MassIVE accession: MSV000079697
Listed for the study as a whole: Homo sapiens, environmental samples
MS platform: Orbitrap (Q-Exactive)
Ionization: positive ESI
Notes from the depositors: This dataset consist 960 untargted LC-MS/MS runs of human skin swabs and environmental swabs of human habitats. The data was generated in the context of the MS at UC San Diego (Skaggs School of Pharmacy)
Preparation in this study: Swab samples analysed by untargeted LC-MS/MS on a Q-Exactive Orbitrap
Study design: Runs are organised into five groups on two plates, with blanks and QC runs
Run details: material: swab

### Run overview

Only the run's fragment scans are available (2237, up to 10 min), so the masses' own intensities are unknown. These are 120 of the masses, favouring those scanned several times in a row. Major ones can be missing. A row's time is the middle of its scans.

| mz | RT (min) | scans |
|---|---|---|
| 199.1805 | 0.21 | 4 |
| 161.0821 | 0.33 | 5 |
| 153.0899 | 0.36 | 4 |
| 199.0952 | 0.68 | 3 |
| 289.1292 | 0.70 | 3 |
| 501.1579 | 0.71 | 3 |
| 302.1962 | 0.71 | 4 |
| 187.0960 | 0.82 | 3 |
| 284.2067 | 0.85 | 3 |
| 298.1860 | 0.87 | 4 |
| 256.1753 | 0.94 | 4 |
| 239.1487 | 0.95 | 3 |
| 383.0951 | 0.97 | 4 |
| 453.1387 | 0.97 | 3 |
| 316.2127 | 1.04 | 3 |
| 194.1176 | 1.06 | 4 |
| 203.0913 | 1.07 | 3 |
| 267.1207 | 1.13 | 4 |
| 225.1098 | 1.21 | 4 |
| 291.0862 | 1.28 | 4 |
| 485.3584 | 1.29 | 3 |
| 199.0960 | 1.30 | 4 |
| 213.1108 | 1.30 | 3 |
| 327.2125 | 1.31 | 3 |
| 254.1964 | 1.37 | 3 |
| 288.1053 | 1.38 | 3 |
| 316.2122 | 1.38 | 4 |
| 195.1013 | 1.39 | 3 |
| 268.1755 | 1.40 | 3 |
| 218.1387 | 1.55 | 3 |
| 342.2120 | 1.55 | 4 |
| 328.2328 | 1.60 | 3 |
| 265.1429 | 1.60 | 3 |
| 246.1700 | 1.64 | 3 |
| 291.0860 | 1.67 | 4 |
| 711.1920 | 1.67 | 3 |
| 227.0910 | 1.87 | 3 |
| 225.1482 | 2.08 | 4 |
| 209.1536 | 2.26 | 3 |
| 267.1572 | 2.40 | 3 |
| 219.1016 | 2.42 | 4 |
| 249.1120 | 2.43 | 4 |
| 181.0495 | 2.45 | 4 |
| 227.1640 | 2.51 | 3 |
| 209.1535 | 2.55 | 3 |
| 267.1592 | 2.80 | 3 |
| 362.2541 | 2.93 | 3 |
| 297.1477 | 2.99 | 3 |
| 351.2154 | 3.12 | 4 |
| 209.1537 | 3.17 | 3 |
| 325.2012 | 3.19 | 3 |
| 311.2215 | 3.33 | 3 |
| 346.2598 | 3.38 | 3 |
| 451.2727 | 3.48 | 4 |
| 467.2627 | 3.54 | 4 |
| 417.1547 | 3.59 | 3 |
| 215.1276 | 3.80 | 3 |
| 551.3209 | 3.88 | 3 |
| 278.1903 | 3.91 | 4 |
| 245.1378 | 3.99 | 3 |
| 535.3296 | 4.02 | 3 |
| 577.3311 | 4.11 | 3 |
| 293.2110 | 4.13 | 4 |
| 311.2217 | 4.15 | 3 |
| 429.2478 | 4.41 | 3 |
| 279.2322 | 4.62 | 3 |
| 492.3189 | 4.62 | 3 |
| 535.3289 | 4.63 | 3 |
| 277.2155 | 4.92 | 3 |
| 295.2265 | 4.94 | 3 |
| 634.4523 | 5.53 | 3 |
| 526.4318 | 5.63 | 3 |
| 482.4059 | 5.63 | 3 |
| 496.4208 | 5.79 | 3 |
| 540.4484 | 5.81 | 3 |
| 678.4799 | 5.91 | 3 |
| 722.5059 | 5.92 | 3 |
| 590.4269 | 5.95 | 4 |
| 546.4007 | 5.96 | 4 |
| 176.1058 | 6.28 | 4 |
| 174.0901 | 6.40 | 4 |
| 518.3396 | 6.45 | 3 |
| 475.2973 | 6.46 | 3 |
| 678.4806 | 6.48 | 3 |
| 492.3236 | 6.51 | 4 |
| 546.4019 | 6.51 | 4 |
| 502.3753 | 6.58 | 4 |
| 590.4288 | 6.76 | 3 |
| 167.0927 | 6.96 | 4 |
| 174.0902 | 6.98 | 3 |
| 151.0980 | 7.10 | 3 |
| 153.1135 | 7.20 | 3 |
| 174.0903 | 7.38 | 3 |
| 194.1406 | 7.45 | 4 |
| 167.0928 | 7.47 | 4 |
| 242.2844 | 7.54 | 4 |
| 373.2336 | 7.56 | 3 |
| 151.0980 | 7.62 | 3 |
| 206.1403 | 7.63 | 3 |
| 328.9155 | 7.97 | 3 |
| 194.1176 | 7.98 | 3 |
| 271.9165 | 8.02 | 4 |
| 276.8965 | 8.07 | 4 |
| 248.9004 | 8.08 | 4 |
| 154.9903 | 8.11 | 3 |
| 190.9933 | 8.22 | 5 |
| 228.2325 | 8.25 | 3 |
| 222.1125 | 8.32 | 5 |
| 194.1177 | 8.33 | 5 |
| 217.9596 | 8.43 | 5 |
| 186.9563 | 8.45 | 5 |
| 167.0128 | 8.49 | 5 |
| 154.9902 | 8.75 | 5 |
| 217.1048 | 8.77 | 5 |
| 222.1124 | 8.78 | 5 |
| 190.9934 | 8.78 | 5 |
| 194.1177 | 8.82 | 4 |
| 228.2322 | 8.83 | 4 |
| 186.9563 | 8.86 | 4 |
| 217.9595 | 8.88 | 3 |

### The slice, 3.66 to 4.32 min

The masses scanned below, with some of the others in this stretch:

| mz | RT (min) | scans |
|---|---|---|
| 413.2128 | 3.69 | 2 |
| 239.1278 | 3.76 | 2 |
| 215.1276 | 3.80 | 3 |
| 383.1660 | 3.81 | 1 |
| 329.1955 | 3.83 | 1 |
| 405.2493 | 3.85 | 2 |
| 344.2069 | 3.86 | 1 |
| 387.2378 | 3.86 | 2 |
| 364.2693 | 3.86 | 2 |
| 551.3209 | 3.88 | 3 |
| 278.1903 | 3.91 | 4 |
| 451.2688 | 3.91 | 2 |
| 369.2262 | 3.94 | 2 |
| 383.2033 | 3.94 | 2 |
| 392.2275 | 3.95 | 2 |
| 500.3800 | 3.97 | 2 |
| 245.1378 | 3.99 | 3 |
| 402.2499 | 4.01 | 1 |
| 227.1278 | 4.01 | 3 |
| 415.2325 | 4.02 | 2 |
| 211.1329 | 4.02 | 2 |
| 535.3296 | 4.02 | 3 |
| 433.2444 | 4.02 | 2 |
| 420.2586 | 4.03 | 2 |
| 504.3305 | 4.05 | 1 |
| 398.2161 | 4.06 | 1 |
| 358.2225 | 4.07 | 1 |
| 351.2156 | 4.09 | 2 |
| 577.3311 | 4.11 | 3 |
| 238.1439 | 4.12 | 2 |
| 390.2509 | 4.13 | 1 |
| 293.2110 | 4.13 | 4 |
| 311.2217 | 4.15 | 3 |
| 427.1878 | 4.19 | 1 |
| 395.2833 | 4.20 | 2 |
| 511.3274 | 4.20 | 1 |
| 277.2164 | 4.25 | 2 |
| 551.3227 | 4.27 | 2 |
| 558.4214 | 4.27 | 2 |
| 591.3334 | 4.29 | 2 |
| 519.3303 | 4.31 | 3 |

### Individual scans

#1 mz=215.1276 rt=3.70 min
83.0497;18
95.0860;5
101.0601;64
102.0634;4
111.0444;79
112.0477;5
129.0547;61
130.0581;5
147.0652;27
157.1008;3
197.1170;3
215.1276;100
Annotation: The ion is C11H19O4+. Estimated probability 1.00.
Peak assignments:
m/z 215.1276 C11H19O4+ (precursor)
m/z 197.1170 C11H17O3+ (H2O lost)
m/z 147.0652 C6H11O4+ (C5H8 lost)
m/z 129.0547 C6H9O3+ (C5H10O lost)
m/z 111.0444 C6H7O2+
m/z 101.0601 C5H9O2+
m/z 95.0860 C7H11+
m/z 83.0497 C5H7O+

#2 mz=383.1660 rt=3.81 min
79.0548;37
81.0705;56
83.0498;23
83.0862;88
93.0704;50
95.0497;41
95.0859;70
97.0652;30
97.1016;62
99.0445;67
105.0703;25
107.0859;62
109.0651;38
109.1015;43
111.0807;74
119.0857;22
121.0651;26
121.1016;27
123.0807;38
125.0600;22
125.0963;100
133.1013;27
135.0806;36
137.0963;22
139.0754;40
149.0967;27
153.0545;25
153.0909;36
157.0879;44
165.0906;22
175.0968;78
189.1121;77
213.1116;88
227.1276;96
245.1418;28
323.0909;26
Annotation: Fragments with one fitting formula: 149.0967 C10H13O+, 137.0963 C9H13O+, 125.0600 C7H9O2+, 121.1016 C9H13+, 121.0651 C8H9O+, 119.0857 C9H11+, 111.0807 C7H11O+, 109.1015 C8H13+, 109.0651 C7H9O+, 107.0859 C8H11+, 105.0703 C8H9+, 99.0445 C5H7O2+, 97.1016 C7H13+, 97.0652 C6H9O+, 95.0859 C7H11+, 95.0497 C6H7O+, 93.0704 C7H9+, 83.0862 C6H11+, 83.0498 C5H7O+, 81.0705 C6H9+, 79.0548 C6H7+.

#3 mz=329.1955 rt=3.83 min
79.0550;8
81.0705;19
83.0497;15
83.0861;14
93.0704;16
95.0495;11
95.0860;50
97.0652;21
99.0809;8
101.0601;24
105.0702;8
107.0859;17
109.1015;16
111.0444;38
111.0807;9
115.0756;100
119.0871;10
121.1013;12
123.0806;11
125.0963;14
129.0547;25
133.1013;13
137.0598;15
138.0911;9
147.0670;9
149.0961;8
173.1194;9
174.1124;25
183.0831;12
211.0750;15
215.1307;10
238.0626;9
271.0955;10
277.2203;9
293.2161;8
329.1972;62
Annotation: Best ion formula, uncertain: C17H29O6+. Estimated probability 0.60.
Peak assignments:
m/z 329.1972 C17H29O6+ (precursor)
m/z 149.0961 C10H13O+
m/z 137.0598 C8H9O2+
m/z 129.0547 C6H9O3+
m/z 121.1013 C9H13+
m/z 115.0756 C6H11O2+
m/z 111.0807 C7H11O+
m/z 111.0444 C6H7O2+
m/z 109.1015 C8H13+
m/z 107.0859 C8H11+
m/z 105.0702 C8H9+
m/z 101.0601 C5H9O2+
m/z 99.0809 C6H11O+
m/z 97.0652 C6H9O+
m/z 95.0860 C7H11+
m/z 95.0495 C6H7O+
m/z 93.0704 C7H9+
m/z 83.0861 C6H11+
m/z 83.0497 C5H7O+
m/z 81.0705 C6H9+
m/z 79.0550 C6H7+

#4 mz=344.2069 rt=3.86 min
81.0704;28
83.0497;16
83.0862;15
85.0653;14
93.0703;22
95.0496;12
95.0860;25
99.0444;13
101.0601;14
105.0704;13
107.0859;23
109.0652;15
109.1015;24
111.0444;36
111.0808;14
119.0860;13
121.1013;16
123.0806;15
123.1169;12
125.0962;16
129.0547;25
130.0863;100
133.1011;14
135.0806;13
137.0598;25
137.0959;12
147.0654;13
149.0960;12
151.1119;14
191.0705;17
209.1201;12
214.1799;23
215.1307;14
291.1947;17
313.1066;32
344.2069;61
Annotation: Fragments with one fitting formula: 151.1119 C10H15O+, 130.0863 C6H12NO2+, 129.0547 C6H9O3+, 123.1169 C9H15+, 121.1013 C9H13+, 119.0860 C9H11+, 111.0808 C7H11O+, 111.0444 C6H7O2+, 109.1015 C8H13+, 109.0652 C7H9O+, 107.0859 C8H11+, 105.0704 C8H9+, 101.0601 C5H9O2+, 99.0444 C5H7O2+, 95.0860 C7H11+, 95.0496 C6H7O+, 93.0703 C7H9+, 85.0653 C5H9O+, 83.0862 C6H11+, 83.0497 C5H7O+, 81.0704 C6H9+.

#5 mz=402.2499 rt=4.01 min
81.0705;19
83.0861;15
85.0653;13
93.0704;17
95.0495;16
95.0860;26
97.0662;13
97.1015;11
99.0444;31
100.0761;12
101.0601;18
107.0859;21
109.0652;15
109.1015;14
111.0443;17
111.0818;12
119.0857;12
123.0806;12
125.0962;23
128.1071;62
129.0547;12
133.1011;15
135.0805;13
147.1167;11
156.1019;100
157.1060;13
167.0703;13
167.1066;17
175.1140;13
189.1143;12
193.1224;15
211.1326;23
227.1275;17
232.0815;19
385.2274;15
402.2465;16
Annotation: Best ion formula, uncertain: C20H36NO7+. Estimated probability 0.65.
Peak assignments:
m/z 402.2465 C20H36NO7+ (precursor)
m/z 232.0815 C9H14NO6+
m/z 227.1275 C12H19O4+
m/z 211.1326 C12H19O3+
m/z 193.1224 C12H17O2+
m/z 189.1143 C12H15NO+•
m/z 167.1066 C10H15O2+
m/z 167.0703 C9H11O3+
m/z 156.1019 C8H14NO2+
m/z 147.1167 C11H15+
m/z 129.0547 C6H9O3+
m/z 128.1071 C7H14NO+
m/z 119.0857 C9H11+
m/z 111.0443 C6H7O2+
m/z 109.1015 C8H13+
m/z 109.0652 C7H9O+
m/z 107.0859 C8H11+
m/z 101.0601 C5H9O2+
m/z 100.0761 C5H10NO+
m/z 99.0444 C5H7O2+
m/z 97.1015 C7H13+
m/z 95.0860 C7H11+
m/z 95.0495 C6H7O+
m/z 93.0704 C7H9+
m/z 85.0653 C5H9O+
m/z 83.0861 C6H11+
m/z 81.0705 C6H9+

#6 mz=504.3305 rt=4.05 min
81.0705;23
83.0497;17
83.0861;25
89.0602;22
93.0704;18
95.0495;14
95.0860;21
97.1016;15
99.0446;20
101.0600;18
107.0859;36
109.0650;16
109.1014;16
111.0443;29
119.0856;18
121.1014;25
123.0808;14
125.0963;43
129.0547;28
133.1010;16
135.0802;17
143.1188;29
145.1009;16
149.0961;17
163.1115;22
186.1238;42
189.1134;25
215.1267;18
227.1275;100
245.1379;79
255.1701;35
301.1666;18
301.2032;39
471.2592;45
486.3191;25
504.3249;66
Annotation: Mass differences fit H2O to 486.3191. Fragments with one fitting formula: 149.0961 C10H13O+, 145.1009 C11H13+, 129.0547 C6H9O3+, 121.1014 C9H13+, 119.0856 C9H11+, 111.0443 C6H7O2+, 109.1014 C8H13+, 109.0650 C7H9O+, 107.0859 C8H11+, 101.0600 C5H9O2+, 99.0446 C5H7O2+, 97.1016 C7H13+, 95.0860 C7H11+, 95.0495 C6H7O+, 93.0704 C7H9+, 89.0602 C4H9O2+, 83.0861 C6H11+, 83.0497 C5H7O+, 81.0705 C6H9+.

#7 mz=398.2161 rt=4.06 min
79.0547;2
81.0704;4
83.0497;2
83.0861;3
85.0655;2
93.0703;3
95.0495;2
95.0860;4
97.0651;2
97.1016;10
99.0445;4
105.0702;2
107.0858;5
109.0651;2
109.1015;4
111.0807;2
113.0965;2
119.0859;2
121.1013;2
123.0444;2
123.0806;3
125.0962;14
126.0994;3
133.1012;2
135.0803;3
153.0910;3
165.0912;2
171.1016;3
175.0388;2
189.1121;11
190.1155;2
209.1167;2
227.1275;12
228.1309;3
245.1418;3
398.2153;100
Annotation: Fragments with one fitting formula: 171.1016 C9H15O3+, 123.0444 C7H7O2+, 121.1013 C9H13+, 119.0859 C9H11+, 113.0965 C7H13O+, 111.0807 C7H11O+, 109.1015 C8H13+, 109.0651 C7H9O+, 107.0858 C8H11+, 105.0702 C8H9+, 99.0445 C5H7O2+, 97.1016 C7H13+, 97.0651 C6H9O+, 95.0860 C7H11+, 95.0495 C6H7O+, 93.0703 C7H9+, 85.0655 C5H9O+, 83.0861 C6H11+, 83.0497 C5H7O+, 81.0704 C6H9+, 79.0547 C6H7+. Candidate ion formulas, none certain: C20H32NO7+ 0.50.

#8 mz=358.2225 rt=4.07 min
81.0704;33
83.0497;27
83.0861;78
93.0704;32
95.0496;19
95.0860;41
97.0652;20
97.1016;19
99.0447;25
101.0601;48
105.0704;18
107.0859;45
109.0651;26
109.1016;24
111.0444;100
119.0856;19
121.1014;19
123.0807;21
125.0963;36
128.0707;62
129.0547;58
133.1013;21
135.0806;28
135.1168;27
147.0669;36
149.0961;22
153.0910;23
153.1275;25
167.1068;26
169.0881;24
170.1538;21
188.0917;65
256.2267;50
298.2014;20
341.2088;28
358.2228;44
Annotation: Mass differences fit C2H4O2 to 298.2014. Candidate ion formulas, none certain: C18H32NO6+ 0.77. Assuming C18H32NO6+: fragment formulas: 298.2014 C16H28NO4+, 256.2267 C15H30NO2+, 188.0917 C8H14NO4+, 170.1538 C10H20NO+, 167.1068 C10H15O2+, 153.1275 C10H17O+, 153.0910 C9H13O2+, 149.0961 C10H13O+, 135.1168 C10H15+, 129.0547 C6H9O3+, 128.0707 C6H10NO2+, 121.1014 C9H13+, 119.0856 C9H11+, 111.0444 C6H7O2+, 109.1016 C8H13+, 109.0651 C7H9O+, 107.0859 C8H11+, 105.0704 C8H9+, 101.0601 C5H9O2+, 99.0447 C5H7O2+, 97.1016 C7H13+, 97.0652 C6H9O+, 95.0860 C7H11+, 95.0496 C6H7O+, 93.0704 C7H9+, 83.0861 C6H11+, 83.0497 C5H7O+, 81.0704 C6H9+.

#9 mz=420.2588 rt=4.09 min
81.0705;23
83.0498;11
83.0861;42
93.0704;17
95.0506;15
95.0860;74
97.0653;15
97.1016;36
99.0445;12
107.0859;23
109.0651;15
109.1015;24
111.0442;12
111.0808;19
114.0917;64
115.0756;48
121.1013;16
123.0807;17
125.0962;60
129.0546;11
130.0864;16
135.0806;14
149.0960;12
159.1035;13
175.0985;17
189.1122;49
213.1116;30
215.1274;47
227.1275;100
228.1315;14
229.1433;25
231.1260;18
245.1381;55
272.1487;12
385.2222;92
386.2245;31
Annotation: Best ion formula, uncertain: C20H38NO8+. Estimated probability 0.75.
Peak assignments:
m/z 385.2222 C20H33O7+ (H2O + NH3 lost)
m/z 272.1487 C13H22NO5+
m/z 245.1381 C12H21O5+
m/z 231.1260 C14H17NO2+•
m/z 229.1433 C12H21O4+
m/z 227.1275 C12H19O4+
m/z 215.1274 C11H19O4+
m/z 213.1116 C11H17O4+
m/z 189.1122 C9H17O4+
m/z 175.0985 C11H13NO+•
m/z 159.1035 C11H13N+•
m/z 149.0960 C10H13O+
m/z 129.0546 C6H9O3+
m/z 121.1013 C9H13+
m/z 115.0756 C6H11O2+
m/z 111.0808 C7H11O+
m/z 111.0442 C6H7O2+
m/z 109.1015 C8H13+
m/z 109.0651 C7H9O+
m/z 107.0859 C8H11+
m/z 99.0445 C5H7O2+
m/z 97.1016 C7H13+
m/z 97.0653 C6H9O+
m/z 95.0860 C7H11+
m/z 93.0704 C7H9+
m/z 83.0861 C6H11+
m/z 83.0498 C5H7O+
m/z 81.0705 C6H9+

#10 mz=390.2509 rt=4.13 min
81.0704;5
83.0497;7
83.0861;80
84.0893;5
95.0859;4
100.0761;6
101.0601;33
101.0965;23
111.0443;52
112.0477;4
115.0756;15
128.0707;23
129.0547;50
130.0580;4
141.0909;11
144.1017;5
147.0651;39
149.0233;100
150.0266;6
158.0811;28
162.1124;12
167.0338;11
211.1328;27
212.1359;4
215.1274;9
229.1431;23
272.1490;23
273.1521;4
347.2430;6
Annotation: Fragments with one fitting formula: 158.0811 C7H12NO3+, 129.0547 C6H9O3+, 128.0707 C6H10NO2+, 115.0756 C6H11O2+, 111.0443 C6H7O2+, 101.0965 C6H13O+, 101.0601 C5H9O2+, 100.0761 C5H10NO+, 83.0861 C6H11+, 83.0497 C5H7O+.

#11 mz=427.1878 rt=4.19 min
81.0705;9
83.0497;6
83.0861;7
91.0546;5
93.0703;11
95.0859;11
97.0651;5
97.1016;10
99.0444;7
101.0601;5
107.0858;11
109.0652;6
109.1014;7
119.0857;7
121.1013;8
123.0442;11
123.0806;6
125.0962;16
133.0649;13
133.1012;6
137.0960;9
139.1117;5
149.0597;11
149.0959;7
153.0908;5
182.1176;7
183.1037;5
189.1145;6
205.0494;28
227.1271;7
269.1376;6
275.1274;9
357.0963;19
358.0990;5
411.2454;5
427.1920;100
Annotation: Fragments with one fitting formula: 139.1117 C9H15O+, 137.0960 C9H13O+, 123.0442 C7H7O2+, 121.1013 C9H13+, 119.0857 C9H11+, 109.1014 C8H13+, 109.0652 C7H9O+, 107.0858 C8H11+, 101.0601 C5H9O2+, 99.0444 C5H7O2+, 97.1016 C7H13+, 97.0651 C6H9O+, 95.0859 C7H11+, 93.0703 C7H9+, 91.0546 C7H7+, 83.0861 C6H11+, 83.0497 C5H7O+, 81.0705 C6H9+.

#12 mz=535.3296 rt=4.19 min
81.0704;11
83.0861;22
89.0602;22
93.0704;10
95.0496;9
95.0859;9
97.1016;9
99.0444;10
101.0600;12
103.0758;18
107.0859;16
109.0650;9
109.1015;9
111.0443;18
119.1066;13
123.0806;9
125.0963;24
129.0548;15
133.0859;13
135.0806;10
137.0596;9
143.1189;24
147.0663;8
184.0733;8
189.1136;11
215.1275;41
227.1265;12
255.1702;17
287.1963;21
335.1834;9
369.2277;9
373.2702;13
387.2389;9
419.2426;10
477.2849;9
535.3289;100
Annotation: Fragments with one fitting formula: 129.0548 C6H9O3+, 119.1066 C6H15O2+, 111.0443 C6H7O2+, 109.1015 C8H13+, 109.0650 C7H9O+, 107.0859 C8H11+, 103.0758 C5H11O2+, 101.0600 C5H9O2+, 99.0444 C5H7O2+, 97.1016 C7H13+, 95.0859 C7H11+, 95.0496 C6H7O+, 93.0704 C7H9+, 89.0602 C4H9O2+, 83.0861 C6H11+, 81.0704 C6H9+.

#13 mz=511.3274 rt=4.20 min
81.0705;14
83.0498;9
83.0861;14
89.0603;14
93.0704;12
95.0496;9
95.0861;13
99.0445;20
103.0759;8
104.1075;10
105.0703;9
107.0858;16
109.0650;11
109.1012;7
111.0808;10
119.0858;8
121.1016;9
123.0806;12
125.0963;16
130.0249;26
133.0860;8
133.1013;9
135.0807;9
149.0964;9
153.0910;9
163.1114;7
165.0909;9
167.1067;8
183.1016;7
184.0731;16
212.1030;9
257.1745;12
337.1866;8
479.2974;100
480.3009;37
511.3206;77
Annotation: Fragments with one fitting formula: 149.0964 C10H13O+, 121.1016 C9H13+, 119.0858 C9H11+, 111.0808 C7H11O+, 109.1012 C8H13+, 109.0650 C7H9O+, 107.0858 C8H11+, 105.0703 C8H9+, 104.1075 C5H14NO+, 103.0759 C5H11O2+, 99.0445 C5H7O2+, 95.0861 C7H11+, 95.0496 C6H7O+, 93.0704 C7H9+, 89.0603 C4H9O2+, 83.0861 C6H11+, 83.0498 C5H7O+, 81.0705 C6H9+.

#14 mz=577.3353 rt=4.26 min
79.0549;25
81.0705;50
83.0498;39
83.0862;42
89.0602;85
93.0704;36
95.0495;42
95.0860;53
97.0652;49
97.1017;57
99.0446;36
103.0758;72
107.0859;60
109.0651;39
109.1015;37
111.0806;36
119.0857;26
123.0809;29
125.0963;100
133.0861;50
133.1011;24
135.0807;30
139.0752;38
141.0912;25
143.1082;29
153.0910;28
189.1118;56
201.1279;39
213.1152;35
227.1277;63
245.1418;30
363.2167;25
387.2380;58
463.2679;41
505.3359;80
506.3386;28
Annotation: Candidate ion formulas, none certain: C32H49O9+ 0.86. Assuming C32H49O9+: peaks explained: 463.2679 C26H39O7+, 387.2380 C20H35O7+, 363.2167 C21H31O5+, 227.1277 C12H19O4+, 201.1279 C14H17O+, 189.1118 C9H17O4+, 153.0910 C9H13O2+, 141.0912 C8H13O2+, 139.0752 C8H11O2+, 119.0857 C9H11+, 111.0806 C7H11O+, 109.1015 C8H13+, 109.0651 C7H9O+, 107.0859 C8H11+, 103.0758 C5H11O2+, 99.0446 C5H7O2+, 97.1017 C7H13+, 97.0652 C6H9O+, 95.0860 C7H11+, 95.0495 C6H7O+, 93.0704 C7H9+, 83.0862 C6H11+, 83.0498 C5H7O+, 81.0705 C6H9+, 79.0549 C6H7+.

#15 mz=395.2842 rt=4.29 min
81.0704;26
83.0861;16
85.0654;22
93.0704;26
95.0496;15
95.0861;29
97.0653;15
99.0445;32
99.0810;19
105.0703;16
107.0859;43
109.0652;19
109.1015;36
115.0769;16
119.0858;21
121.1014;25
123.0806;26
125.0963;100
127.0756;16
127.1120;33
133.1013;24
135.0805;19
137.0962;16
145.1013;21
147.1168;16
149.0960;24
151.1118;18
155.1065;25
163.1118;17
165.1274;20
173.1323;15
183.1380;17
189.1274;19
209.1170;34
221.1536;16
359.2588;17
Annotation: Fragments with one fitting formula: 173.1323 C13H17+, 165.1274 C11H17O+, 163.1118 C11H15O+, 151.1118 C10H15O+, 149.0960 C10H13O+, 147.1168 C11H15+, 145.1013 C11H13+, 137.0962 C9H13O+, 127.1120 C8H15O+, 127.0756 C7H11O2+, 121.1014 C9H13+, 119.0858 C9H11+, 109.1015 C8H13+, 109.0652 C7H9O+, 107.0859 C8H11+, 105.0703 C8H9+, 99.0810 C6H11O+, 99.0445 C5H7O2+, 97.0653 C6H9O+, 95.0861 C7H11+, 95.0496 C6H7O+, 93.0704 C7H9+, 85.0654 C5H9O+, 83.0861 C6H11+, 81.0704 C6H9+.

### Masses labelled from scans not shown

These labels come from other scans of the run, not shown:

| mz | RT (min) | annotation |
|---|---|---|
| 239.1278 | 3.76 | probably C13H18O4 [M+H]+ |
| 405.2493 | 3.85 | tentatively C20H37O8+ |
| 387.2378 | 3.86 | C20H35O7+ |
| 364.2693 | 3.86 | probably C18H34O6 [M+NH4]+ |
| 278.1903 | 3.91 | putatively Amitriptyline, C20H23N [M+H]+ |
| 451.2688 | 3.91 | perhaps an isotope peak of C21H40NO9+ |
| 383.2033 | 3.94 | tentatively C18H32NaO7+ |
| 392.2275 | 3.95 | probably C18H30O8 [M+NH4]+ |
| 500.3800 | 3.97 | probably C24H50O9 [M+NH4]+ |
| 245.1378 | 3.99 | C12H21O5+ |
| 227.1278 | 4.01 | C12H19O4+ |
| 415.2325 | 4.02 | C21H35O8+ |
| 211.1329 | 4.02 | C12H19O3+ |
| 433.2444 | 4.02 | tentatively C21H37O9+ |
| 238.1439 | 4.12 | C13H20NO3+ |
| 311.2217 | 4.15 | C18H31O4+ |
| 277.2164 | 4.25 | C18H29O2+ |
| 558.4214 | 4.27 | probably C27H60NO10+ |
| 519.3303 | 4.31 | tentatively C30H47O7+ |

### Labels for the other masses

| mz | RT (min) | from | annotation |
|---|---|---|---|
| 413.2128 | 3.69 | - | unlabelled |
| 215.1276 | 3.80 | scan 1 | C11H19O4+ |
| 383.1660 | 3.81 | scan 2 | unlabelled |
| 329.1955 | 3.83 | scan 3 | tentatively C17H29O6+ |
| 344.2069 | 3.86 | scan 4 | unlabelled |
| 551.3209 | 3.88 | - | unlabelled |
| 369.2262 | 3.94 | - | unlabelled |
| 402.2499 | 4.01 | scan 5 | tentatively C20H36NO7+ |
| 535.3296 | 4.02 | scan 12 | unlabelled |
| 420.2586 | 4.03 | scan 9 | tentatively C20H38NO8+ |
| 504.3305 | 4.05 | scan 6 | unlabelled |
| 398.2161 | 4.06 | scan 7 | unlabelled |
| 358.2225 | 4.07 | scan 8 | unlabelled |
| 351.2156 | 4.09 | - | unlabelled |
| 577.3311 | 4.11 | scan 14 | unlabelled |
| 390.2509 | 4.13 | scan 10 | unlabelled |
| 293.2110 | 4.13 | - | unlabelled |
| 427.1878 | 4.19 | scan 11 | unlabelled |
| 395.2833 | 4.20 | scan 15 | unlabelled |
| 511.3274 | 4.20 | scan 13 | unlabelled |
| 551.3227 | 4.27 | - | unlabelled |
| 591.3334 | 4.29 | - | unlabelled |